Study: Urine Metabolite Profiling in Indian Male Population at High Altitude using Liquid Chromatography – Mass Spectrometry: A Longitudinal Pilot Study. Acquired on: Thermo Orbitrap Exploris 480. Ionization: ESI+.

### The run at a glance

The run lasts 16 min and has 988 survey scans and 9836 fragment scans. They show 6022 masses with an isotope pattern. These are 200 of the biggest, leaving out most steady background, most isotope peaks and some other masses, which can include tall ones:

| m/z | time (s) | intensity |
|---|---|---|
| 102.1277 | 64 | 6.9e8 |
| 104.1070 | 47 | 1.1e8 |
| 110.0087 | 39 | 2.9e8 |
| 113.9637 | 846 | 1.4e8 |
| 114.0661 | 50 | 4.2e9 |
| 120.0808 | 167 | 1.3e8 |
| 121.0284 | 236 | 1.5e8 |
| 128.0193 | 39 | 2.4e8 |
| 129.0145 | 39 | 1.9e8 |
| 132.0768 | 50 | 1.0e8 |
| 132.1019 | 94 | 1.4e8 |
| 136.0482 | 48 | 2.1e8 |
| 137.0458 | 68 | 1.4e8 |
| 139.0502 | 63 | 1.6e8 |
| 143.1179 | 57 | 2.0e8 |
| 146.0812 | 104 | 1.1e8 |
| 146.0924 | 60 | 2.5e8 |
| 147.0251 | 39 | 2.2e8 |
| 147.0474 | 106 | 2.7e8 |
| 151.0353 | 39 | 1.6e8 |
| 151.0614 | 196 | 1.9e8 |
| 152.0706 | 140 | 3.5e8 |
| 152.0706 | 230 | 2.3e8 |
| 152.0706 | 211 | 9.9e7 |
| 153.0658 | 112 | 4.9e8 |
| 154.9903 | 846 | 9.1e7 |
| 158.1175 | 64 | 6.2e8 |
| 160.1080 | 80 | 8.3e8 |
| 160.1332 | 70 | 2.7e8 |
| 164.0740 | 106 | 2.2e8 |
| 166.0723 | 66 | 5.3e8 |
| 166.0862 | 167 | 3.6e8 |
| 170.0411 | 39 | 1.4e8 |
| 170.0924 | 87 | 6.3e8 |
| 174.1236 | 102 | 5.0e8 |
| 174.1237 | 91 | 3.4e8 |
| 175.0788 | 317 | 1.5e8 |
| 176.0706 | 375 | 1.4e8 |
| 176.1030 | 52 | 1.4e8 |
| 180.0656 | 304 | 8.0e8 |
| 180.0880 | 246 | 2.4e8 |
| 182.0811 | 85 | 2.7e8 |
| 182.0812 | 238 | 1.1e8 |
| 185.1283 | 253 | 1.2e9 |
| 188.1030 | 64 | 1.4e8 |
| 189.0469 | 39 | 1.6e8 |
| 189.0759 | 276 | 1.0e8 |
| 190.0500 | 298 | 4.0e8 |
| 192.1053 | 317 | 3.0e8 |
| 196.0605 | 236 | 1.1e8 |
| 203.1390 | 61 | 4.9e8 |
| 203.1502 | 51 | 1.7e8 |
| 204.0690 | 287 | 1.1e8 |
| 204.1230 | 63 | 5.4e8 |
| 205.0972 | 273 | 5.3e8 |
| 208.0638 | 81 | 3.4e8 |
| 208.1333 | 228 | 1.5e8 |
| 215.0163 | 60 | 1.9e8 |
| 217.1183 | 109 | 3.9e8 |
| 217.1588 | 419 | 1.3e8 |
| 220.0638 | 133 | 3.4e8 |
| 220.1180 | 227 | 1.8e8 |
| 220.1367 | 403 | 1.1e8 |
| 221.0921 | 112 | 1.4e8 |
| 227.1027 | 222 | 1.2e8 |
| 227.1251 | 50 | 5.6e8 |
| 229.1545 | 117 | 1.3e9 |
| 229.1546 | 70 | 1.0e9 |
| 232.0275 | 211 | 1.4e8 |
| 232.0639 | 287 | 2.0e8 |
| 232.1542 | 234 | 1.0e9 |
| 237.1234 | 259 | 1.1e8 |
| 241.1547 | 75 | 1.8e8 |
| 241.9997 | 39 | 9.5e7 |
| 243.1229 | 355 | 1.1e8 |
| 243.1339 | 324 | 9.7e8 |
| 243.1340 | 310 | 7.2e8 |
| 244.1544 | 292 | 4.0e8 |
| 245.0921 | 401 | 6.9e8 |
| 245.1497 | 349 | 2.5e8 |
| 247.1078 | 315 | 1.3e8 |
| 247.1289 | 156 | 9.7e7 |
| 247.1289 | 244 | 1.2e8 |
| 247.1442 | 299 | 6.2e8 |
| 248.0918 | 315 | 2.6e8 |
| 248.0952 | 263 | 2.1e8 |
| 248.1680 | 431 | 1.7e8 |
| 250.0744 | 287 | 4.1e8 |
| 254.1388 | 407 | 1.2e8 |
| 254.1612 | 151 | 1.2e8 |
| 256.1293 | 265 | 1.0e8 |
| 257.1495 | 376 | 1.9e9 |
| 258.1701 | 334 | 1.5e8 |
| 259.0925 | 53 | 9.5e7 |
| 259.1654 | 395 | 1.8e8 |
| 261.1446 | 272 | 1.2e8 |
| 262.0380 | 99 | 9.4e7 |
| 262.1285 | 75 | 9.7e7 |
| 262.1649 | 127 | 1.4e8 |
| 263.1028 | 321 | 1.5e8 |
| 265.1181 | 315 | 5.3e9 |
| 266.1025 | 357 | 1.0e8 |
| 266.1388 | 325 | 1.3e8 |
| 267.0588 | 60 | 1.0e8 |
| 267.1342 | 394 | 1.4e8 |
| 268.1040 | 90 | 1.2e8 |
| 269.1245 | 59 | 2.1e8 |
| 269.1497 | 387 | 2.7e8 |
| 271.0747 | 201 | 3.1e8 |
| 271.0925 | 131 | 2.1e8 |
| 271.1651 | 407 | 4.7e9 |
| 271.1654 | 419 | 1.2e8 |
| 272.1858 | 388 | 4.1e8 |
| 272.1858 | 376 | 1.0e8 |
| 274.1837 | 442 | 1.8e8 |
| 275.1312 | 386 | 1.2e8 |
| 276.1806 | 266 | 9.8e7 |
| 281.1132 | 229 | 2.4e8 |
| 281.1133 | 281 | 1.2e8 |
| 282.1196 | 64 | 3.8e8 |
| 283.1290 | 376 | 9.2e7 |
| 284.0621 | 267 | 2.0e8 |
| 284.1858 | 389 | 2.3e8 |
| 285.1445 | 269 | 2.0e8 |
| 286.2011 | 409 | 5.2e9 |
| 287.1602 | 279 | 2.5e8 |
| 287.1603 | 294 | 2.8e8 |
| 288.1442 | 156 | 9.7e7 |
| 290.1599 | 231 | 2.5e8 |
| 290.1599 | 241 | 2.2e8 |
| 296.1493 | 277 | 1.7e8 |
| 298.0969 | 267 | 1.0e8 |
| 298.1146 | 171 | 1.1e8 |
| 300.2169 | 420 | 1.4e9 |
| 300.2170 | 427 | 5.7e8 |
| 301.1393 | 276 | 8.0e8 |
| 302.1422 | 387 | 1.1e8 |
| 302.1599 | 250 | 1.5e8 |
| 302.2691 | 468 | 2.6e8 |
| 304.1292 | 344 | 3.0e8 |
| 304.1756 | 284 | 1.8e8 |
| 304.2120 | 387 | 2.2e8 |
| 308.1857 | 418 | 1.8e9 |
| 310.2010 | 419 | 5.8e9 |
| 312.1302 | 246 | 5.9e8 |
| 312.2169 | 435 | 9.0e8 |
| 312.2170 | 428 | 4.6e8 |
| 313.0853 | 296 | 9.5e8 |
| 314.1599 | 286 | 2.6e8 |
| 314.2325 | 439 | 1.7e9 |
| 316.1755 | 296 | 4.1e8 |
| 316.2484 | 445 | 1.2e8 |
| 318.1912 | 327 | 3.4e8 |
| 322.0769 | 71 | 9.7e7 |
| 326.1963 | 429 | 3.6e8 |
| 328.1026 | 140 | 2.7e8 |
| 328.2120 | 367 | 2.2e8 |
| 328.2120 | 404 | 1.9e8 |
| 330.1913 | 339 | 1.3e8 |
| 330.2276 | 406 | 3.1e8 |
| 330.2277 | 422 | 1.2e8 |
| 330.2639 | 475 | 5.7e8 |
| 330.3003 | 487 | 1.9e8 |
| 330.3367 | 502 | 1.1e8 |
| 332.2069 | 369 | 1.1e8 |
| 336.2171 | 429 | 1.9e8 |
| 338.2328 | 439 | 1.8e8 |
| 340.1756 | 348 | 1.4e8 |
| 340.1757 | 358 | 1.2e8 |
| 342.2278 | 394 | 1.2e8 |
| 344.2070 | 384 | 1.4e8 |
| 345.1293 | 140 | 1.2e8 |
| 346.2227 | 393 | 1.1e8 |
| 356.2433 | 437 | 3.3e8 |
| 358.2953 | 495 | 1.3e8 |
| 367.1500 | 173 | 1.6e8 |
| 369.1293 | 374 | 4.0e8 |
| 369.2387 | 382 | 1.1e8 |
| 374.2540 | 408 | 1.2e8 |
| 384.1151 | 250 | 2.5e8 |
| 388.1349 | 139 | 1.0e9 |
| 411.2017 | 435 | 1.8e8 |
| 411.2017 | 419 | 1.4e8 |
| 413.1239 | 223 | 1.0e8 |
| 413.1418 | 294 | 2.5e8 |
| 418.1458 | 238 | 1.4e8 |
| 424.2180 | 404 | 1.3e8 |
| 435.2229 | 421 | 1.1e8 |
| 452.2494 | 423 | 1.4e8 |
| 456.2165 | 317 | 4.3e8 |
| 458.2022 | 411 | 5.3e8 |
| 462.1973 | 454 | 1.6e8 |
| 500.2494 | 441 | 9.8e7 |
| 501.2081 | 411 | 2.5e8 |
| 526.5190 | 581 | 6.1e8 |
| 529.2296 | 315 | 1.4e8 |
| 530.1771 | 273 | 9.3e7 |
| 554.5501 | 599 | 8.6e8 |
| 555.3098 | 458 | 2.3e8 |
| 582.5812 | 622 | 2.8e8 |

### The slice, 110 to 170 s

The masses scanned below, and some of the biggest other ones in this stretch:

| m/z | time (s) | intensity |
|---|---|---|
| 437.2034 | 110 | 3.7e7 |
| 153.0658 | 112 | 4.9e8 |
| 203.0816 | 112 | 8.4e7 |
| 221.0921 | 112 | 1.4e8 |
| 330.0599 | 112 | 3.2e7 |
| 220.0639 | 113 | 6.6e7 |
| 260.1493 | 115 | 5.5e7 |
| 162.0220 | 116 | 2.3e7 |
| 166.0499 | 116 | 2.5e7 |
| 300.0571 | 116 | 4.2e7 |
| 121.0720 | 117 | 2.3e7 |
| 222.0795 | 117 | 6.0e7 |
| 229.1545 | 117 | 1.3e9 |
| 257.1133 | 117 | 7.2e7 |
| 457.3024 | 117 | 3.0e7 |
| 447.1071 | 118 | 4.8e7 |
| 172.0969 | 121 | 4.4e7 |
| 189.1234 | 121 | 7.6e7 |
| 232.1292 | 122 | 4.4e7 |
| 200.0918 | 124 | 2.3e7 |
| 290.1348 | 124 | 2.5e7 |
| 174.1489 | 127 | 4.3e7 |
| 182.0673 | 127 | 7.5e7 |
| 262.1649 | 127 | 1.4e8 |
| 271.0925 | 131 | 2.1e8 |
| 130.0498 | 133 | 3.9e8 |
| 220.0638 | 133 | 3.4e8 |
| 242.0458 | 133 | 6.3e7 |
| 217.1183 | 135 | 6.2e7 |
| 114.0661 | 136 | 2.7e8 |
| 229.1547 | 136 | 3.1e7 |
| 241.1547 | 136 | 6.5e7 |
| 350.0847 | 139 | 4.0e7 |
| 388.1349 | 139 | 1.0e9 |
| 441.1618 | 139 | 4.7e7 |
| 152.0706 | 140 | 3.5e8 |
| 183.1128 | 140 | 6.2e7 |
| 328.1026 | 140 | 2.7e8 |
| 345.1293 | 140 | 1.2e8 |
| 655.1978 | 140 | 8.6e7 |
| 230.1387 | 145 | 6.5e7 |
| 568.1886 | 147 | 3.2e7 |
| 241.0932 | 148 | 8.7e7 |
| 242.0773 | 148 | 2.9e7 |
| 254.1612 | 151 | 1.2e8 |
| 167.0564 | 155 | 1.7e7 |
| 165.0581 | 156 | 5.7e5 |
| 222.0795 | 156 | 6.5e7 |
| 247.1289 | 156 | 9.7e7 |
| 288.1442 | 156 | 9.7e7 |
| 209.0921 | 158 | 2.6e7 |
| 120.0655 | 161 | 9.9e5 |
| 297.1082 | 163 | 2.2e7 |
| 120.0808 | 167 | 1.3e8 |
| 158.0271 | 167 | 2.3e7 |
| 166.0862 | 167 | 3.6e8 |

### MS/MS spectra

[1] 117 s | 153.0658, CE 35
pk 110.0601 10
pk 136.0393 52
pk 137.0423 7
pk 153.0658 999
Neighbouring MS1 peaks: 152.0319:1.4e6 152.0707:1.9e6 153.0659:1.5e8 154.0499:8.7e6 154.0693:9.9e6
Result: Likely formula C7H8N2O2 ([M+H]+, ion C7H9N2O2+).
Peaks: 110.0601: C6H8NO+; 136.0393: C7H6NO2+; 153.0658: C7H9N2O2+ (precursor)

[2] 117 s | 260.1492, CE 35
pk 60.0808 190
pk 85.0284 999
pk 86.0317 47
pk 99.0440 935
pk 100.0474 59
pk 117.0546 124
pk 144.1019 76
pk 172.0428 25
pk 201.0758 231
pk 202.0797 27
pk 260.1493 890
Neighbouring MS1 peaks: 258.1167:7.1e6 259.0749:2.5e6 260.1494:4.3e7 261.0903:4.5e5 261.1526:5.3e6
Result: acylcarnitine; CAR 5:1;O; C12H21NO5; [M+H]+.
Peaks: 60.0808: C3H10N+; 85.0284: C4H5O2+; 99.0440: C5H7O2+; 117.0546: C5H9O3+; 144.1019: C7H14NO2+; 201.0758: C9H13O5+; 260.1493: C12H22NO5+ (precursor)

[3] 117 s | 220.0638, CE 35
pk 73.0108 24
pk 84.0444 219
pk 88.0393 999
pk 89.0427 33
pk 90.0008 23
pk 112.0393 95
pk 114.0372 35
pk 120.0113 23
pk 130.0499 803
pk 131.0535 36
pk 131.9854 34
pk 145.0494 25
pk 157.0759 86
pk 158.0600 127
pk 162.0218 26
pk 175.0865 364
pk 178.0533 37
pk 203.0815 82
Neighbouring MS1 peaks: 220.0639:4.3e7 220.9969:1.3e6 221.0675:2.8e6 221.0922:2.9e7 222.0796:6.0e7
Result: Likely formula C8H13NO4S ([M+H]+, ion C8H14NO4S+).
Peaks: 84.0444: C4H6NO+; 88.0393: C3H6NO2+; 112.0393: C5H6NO2+; 130.0499: C5H8NO3+
Chance of each structure for C8H13NO4S [M+H]+: 19% N-acetyl-S-(1Z)-propenyl-cysteine-sulfoxide, CC=CS(=O)CC(NC(C)=O)C(=O)O; 81% not listed

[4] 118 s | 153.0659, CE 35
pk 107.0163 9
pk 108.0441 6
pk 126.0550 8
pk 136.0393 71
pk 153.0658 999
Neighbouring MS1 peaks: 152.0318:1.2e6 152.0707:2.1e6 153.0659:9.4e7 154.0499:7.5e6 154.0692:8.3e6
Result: Likely formula C7H8N2O2 ([M+H]+, ion C7H9N2O2+).
Peaks: 108.0441: C6H6NO+; 126.0550: C6H8NO2+; 136.0393: C7H6NO2+; 153.0658: C7H9N2O2+ (precursor)
Chance of each structure for C7H8N2O2 [M+H]+: 46% N1-Methyl-4-pyridone-3-carboxamide, Cn1ccc(=O)c(C(N)=O)c1; 6% 2-(3-methyl-5-oxopyrrol-2-ylidene)acetamide, CC1=CC(=O)NC1=CC(N)=O; 48% not listed

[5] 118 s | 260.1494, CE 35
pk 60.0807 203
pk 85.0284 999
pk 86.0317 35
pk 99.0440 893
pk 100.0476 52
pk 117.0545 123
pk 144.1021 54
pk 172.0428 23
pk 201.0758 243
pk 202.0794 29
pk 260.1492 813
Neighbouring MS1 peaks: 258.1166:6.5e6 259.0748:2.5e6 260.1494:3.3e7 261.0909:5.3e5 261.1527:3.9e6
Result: Lipid: CAR 5:1;O (C12H21NO5, [M+H]+).
Peaks: 60.0807: C3H10N+; 85.0284: C4H5O2+; 99.0440: C5H7O2+; 117.0545: C5H9O3+; 144.1021: C7H14NO2+; 201.0758: C9H13O5+; 260.1492: C12H22NO5+ (precursor)

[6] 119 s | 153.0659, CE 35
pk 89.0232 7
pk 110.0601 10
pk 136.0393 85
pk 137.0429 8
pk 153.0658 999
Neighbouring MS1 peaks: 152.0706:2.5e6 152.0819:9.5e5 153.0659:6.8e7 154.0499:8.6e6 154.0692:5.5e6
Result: Likely formula C7H8N2O2 ([M+H]+, ion C7H9N2O2+).
Peaks: 110.0601: C6H8NO+; 136.0393: C7H6NO2+; 153.0658: C7H9N2O2+ (precursor)

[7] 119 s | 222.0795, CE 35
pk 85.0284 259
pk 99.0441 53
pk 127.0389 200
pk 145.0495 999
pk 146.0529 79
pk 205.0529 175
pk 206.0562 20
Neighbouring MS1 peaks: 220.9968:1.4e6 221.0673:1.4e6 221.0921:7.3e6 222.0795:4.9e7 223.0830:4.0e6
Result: Formula only (level 4): C8H15NO4S, [M+H]+.
Peaks: 85.0284: C4H5O2+; 99.0441: C5H7O2+; 127.0389: C6H7O3+; 145.0495: C6H9O4+; 205.0529: C8H13O4S+

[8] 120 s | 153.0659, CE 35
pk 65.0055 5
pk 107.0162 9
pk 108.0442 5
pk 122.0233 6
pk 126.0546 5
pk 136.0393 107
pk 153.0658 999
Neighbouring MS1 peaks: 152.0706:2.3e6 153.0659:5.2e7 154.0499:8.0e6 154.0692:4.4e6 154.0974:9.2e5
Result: The ion is C7H9N2O2+.
Peaks: 108.0442: C6H6NO+; 122.0233: C6H4NO2+; 126.0546: C6H8NO2+; 136.0393: C7H6NO2+; 153.0658: C7H9N2O2+ (precursor)
Chance of each structure for C7H8N2O2 [M+H]+: 16% N1-Methyl-4-pyridone-3-carboxamide, Cn1ccc(=O)c(C(N)=O)c1; 84% not listed

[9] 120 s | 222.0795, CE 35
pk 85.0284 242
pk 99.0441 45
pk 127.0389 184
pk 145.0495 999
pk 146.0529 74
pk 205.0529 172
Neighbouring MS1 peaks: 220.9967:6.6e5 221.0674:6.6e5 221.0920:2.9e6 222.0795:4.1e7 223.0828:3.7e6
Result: Ion C8H16NO4S+; neutral C8H15NO4S, RDBE 2; structure open.
Peaks: 85.0284: C4H5O2+; 99.0441: C5H7O2+; 127.0389: C6H7O3+; 145.0495: C6H9O4+; 205.0529: C8H13O4S+

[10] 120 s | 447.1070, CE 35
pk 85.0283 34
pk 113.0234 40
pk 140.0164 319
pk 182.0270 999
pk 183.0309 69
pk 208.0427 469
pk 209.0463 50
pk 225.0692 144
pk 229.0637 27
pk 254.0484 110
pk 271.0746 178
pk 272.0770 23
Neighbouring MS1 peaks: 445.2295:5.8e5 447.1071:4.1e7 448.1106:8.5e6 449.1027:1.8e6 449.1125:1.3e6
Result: Likely formula C17H22N2O10S ([M+H]+, ion C17H23N2O10S+). Class: Carboxylic acids and derivatives.
Peaks: 140.0164: C6H6NOS+; 182.0270: C8H8NO2S+; 208.0427: C10H10NO2S+; 225.0692: C10H13N2O2S+; 254.0484: C11H12NO4S+; 271.0746: C11H15N2O4S+
Chance of each structure for C17H22N2O10S [M+H]+: 9% CC(=O)Nc1ccc(OC2OC(C(=O)O)C(O)C(O)C2O)c(SCC(N)C(=O)O)c1 (in silico); 3% CC(=O)Nc1ccc(O)c(SCC(N)C(=O)OC2OC(C(=O)O)C(O)C(O)C2O)c1 (in silico); 88% not listed

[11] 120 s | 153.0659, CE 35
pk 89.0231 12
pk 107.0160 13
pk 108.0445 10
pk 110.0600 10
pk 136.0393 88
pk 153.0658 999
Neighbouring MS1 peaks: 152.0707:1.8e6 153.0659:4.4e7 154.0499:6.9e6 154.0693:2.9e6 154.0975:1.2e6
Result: Likely formula C7H8N2O2 ([M+H]+, ion C7H9N2O2+).
Peaks: 108.0445: C6H6NO+; 110.0600: C6H8NO+; 136.0393: C7H6NO2+; 153.0658: C7H9N2O2+ (precursor)
Chance of each structure for C7H8N2O2 [M+H]+: 34% N1-Methyl-2-pyridone-5-carboxamide, Cn1cc(C(N)=O)ccc1=O; 12% 5-amino-2-hydroxybenzamide, NC(=O)c1cc(N)ccc1O; 5% N1-Methyl-4-pyridone-3-carboxamide, Cn1ccc(=O)c(C(N)=O)c1; 49% not listed

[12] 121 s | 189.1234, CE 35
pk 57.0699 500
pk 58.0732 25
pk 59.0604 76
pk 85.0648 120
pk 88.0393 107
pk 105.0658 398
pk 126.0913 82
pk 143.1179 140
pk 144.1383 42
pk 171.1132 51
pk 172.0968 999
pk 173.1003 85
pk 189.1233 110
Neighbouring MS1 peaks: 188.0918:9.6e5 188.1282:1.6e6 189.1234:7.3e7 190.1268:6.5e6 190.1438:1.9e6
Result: Likely formula C8H16N2O3 ([M+H]+, ion C8H17N2O3+).
Peaks: 57.0699: C4H9+; 59.0604: C2H7N2+; 85.0648: C5H9O+; 88.0393: C3H6NO2+; 105.0658: C3H9N2O2+; 126.0913: C7H12NO+; 143.1179: C7H15N2O+; 171.1132: C8H15N2O2+; 172.0968: C8H14NO3+; 189.1233: C8H17N2O3+ (precursor)
Chance of each structure for C8H16N2O3 [M+H]+: 16% 2-amino-3-(3-methylbutanoylamino)propanoic acid, CC(C)CC(=O)NCC(N)C(=O)O; 84% not listed

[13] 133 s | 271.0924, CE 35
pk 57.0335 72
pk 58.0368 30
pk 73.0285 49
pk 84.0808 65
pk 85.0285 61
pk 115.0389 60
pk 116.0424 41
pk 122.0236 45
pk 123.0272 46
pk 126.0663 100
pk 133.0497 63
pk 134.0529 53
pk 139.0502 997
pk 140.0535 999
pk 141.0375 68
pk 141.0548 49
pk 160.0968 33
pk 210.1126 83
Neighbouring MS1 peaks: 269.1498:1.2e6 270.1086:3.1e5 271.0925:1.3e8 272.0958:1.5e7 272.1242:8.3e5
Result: Likely formula C11H14N2O6 ([M+H]+, ion C11H15N2O6+). Some main peaks are unassigned, so the spectrum may be mixed.

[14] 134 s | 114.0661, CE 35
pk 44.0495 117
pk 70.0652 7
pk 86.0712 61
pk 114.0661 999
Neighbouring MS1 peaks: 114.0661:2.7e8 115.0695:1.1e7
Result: Likely formula C4H7N3O ([M+H]+, ion C4H8N3O+).
Peaks: 44.0495: C2H6N+; 86.0712: C3H8N3+; 114.0661: C4H8N3O+ (precursor)
Chance of each structure for C4H7N3O [M+H]+: 30% Creatinine, CN1CC(=O)NC1=N; 70% not listed

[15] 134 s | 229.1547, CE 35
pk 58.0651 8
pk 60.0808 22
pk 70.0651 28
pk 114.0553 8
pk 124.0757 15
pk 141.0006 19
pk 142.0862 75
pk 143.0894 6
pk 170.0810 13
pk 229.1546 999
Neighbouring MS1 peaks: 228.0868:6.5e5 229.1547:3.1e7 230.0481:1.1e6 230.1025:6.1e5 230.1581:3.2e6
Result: [M]+ of C11H21N2O3, probably Tmap, CC(C(=O)N1CCCC1C(=O)[O-])[N+](C)(C)C.
Peaks: 58.0651: C3H8N+; 60.0808: C3H10N+ protonated trimethylamine; 70.0651: C4H8N+ pyrrolinium (proline/pyrrolidine immonium); 114.0553: C5H8NO2+; 124.0757: C7H10NO+; 142.0862: C7H12NO2+; 170.0810: C8H12NO3+; 229.1546: C11H21N2O3+ (precursor)
Chance of each structure for C11H20N2O3 [M]+: 70% Tmap, CC(C(=O)N1CCCC1C(=O)[O-])[N+](C)(C)C; 30% not listed

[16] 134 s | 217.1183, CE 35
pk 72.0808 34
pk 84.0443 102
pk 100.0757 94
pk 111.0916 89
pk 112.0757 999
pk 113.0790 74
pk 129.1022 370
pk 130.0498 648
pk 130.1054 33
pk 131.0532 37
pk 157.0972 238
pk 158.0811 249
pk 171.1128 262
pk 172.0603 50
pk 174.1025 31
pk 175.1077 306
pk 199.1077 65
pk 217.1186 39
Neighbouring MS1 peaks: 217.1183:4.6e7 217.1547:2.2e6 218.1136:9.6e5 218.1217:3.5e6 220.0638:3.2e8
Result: [M+H]+ of C9H16N2O4; best candidate, uncertain: N-acetyltheanine, CCNC(=O)CCC(NC(C)=O)C(=O)O.
Peaks: 84.0443: C4H6NO+; 100.0757: C5H10NO+; 111.0916: C6H11N2+; 112.0757: C6H10NO+; 129.1022: C6H13N2O+; 130.0498: C5H8NO3+; 157.0972: C7H13N2O2+; 158.0811: C7H12NO3+; 171.1128: C8H15N2O2+; 172.0603: C7H10NO4+; 175.1077: C7H15N2O3+; 199.1077: C9H15N2O3+; 217.1186: C9H17N2O4+ (precursor)
Chance of each structure for C9H16N2O4 [M+H]+: 52% N-acetyltheanine, CCNC(=O)CCC(NC(C)=O)C(=O)O; 48% not listed

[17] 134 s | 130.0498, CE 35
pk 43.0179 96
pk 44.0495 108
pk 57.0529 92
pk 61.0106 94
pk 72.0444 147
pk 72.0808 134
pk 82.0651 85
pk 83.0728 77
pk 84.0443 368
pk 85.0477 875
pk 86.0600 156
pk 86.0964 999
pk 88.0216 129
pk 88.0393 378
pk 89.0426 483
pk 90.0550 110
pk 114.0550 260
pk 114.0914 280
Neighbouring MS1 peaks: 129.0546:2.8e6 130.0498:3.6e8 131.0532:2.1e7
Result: Ion formula probably C5H8NO3+. Some main peaks are unassigned, so the spectrum may be mixed.

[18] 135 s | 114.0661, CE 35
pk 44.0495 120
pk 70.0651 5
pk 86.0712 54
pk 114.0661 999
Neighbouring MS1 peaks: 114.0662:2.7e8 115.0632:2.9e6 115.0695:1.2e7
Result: Likely formula C4H7N3O ([M+H]+, ion C4H8N3O+).
Peaks: 44.0495: C2H6N+; 86.0712: C3H8N3+; 114.0661: C4H8N3O+ (precursor)
Chance of each structure for C4H7N3O [M+H]+: 30% Creatinine, CN1CC(=O)NC1=N; 70% not listed

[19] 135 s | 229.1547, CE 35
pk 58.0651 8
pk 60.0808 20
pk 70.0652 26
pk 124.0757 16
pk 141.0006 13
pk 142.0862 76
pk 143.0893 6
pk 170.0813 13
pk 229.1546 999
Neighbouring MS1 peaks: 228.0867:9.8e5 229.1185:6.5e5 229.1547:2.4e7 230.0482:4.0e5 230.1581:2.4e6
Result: [M]+ of C11H21N2O3, probably Tmap, CC(C(=O)N1CCCC1C(=O)[O-])[N+](C)(C)C.
Peaks: 58.0651: C3H8N+; 60.0808: C3H10N+ protonated trimethylamine; 70.0652: C4H8N+ pyrrolinium (proline/pyrrolidine immonium); 124.0757: C7H10NO+; 142.0862: C7H12NO2+; 170.0813: C8H12NO3+; 229.1546: C11H21N2O3+ (precursor)
Chance of each structure for C11H20N2O3 [M]+: 70% Tmap, CC(C(=O)N1CCCC1C(=O)[O-])[N+](C)(C)C; 30% not listed

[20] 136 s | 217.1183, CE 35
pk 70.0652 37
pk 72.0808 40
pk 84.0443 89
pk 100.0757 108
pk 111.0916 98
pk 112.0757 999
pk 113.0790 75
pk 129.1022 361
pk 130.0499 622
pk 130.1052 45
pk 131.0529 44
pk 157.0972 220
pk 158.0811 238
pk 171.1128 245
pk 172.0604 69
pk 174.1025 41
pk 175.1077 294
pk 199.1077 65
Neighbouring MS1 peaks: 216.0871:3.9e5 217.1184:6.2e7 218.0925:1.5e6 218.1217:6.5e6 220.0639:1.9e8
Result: [M+H]+ of C9H16N2O4; best candidate, uncertain: N-acetyltheanine, CCNC(=O)CCC(NC(C)=O)C(=O)O.
Peaks: 72.0808: C4H10N+; 84.0443: C4H6NO+; 100.0757: C5H10NO+; 111.0916: C6H11N2+; 112.0757: C6H10NO+; 129.1022: C6H13N2O+; 130.0499: C5H8NO3+; 157.0972: C7H13N2O2+; 158.0811: C7H12NO3+; 171.1128: C8H15N2O2+; 172.0604: C7H10NO4+; 175.1077: C7H15N2O3+; 199.1077: C9H15N2O3+
Chance of each structure for C9H16N2O4 [M+H]+: 52% N-acetyltheanine, CCNC(=O)CCC(NC(C)=O)C(=O)O; 48% not listed

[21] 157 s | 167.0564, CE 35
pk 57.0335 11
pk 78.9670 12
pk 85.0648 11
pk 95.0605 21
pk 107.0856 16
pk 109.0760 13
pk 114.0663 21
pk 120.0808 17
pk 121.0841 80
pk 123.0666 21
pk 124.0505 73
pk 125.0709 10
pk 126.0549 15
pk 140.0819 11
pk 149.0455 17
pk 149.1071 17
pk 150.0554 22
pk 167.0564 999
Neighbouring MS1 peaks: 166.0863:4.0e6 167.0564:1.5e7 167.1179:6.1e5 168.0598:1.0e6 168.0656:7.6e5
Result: Likely formula C6H6N4O2 ([M+H]+, ion C6H7N4O2+).

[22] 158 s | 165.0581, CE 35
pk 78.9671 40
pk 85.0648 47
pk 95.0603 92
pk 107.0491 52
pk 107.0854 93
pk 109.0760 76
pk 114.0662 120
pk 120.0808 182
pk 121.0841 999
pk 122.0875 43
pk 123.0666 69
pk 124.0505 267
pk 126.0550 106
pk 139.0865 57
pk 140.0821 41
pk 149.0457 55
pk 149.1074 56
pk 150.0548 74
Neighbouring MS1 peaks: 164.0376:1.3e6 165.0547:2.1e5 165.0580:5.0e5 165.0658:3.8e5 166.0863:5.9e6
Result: No confident formula. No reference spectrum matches. The spectrum may be mixed.

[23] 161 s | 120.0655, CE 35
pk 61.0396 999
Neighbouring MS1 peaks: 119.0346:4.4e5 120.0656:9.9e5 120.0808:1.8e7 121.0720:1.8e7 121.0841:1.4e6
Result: Ion formula probably C4H10NO3+. Some main peaks are unassigned, so the spectrum may be mixed. The spectrum may be mixed.

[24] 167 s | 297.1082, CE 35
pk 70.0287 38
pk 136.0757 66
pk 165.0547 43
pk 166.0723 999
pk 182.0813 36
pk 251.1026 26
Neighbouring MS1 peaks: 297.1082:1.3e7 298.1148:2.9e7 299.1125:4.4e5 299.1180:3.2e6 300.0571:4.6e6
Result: The ion is C13H17N2O6+. This scan alone may not settle the call.

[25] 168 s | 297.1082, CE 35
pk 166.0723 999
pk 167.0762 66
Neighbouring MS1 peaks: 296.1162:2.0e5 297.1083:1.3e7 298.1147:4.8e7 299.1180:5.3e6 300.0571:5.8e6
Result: The ion is C13H17N2O6+. This scan alone may not settle the call.

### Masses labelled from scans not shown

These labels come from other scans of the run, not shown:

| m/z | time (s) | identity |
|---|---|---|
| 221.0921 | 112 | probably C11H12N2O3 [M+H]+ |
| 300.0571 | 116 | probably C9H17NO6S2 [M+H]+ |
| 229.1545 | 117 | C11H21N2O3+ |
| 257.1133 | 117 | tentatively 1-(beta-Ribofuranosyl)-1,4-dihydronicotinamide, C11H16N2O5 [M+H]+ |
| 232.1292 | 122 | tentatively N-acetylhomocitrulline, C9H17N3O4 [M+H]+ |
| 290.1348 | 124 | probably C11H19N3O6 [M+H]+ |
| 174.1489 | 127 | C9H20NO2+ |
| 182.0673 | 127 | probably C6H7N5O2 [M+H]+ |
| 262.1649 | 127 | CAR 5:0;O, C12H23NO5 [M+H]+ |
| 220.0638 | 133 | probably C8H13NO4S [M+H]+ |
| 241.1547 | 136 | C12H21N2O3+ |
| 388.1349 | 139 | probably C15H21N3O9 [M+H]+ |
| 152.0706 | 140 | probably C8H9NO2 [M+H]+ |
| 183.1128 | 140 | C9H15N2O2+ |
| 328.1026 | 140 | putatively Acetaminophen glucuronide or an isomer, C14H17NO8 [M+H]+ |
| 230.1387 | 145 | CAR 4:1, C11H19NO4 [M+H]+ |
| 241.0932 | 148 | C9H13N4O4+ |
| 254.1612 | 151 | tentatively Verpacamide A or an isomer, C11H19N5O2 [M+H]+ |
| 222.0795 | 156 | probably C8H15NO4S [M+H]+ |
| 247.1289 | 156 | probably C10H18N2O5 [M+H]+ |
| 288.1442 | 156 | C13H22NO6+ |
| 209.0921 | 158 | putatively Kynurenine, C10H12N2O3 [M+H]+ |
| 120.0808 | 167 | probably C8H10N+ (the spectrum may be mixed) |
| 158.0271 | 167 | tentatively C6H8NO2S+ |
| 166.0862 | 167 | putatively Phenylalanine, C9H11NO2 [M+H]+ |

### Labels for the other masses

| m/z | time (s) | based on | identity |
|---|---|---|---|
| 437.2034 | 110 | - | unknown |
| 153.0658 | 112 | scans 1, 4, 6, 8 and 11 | probably C7H8N2O2 [M+H]+ |
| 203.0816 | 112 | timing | probably [M+H-H2O]+ of the molecule that gives 221.0921 (C11H12N2O3) |
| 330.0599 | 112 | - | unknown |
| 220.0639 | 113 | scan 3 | probably C8H13NO4S [M+H]+ |
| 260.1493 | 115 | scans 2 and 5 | CAR 5:1;O, C12H21NO5 [M+H]+ |
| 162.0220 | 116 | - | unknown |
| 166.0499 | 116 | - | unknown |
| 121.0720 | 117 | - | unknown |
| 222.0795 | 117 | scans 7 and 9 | probably C8H15NO4S [M+H]+ |
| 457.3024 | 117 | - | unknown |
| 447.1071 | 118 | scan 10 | probably C17H22N2O10S [M+H]+ |
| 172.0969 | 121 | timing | probably [M+H-NH3]+ of the molecule that gives 189.1234 (C8H16N2O3) |
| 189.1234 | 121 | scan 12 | probably C8H16N2O3 [M+H]+ |
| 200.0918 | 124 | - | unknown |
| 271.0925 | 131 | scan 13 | probably C11H14N2O6 [M+H]+ (the spectrum may be mixed) |
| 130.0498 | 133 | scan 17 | tentatively C5H8NO3+ (the spectrum may be mixed) |
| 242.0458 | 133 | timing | probably [M+Na]+ of the molecule that gives 220.0638 (C8H13NO4S) |
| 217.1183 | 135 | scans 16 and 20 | tentatively N-acetyltheanine, C9H16N2O4 [M+H]+ |
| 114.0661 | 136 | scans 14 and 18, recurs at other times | probably C4H7N3O [M+H]+ (perhaps background, or a peak's tail) |
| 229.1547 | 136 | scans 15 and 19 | likely Tmap, C11H21N2O3 [M]+ |
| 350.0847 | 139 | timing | probably [M+Na]+ of the molecule that gives 328.1026 (putatively Acetaminophen glucuronide or an isomer) |
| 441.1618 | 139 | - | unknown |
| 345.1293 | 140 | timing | probably [M+NH4]+ of the molecule that gives 328.1026 (putatively Acetaminophen glucuronide or an isomer) |
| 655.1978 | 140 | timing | probably [2M+H]+ of the molecule that gives 328.1026 (putatively Acetaminophen glucuronide or an isomer) |
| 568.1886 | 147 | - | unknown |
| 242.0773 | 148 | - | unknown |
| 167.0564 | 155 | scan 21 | probably C6H6N4O2 [M+H]+ |
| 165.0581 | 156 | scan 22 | unknown |
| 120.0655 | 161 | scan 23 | tentatively C4H10NO3+ (the spectrum may be mixed) |
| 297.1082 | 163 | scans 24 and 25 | probably C13H17N2O6+ |

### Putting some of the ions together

- At 112 s, 2 masses probably come from one molecule, C11H12N2O3: 221.0921 [M+H]+ and 203.0816 [M+H-H2O]+.
- At 121 s, 2 masses probably come from one molecule, C8H16N2O3: 189.1234 [M+H]+ and 172.0969 [M+H-NH3]+.
- At 133 s, 2 masses probably come from one molecule, C8H13NO4S: 220.0638 [M+H]+ and 242.0458 [M+Na]+.
- At 140 s, 4 masses probably come from one molecule, putatively Acetaminophen glucuronide or an isomer (C14H17NO8): 328.1026 [M+H]+, 350.0847 [M+Na]+, 345.1293 [M+NH4]+ and 655.1978 [2M+H]+.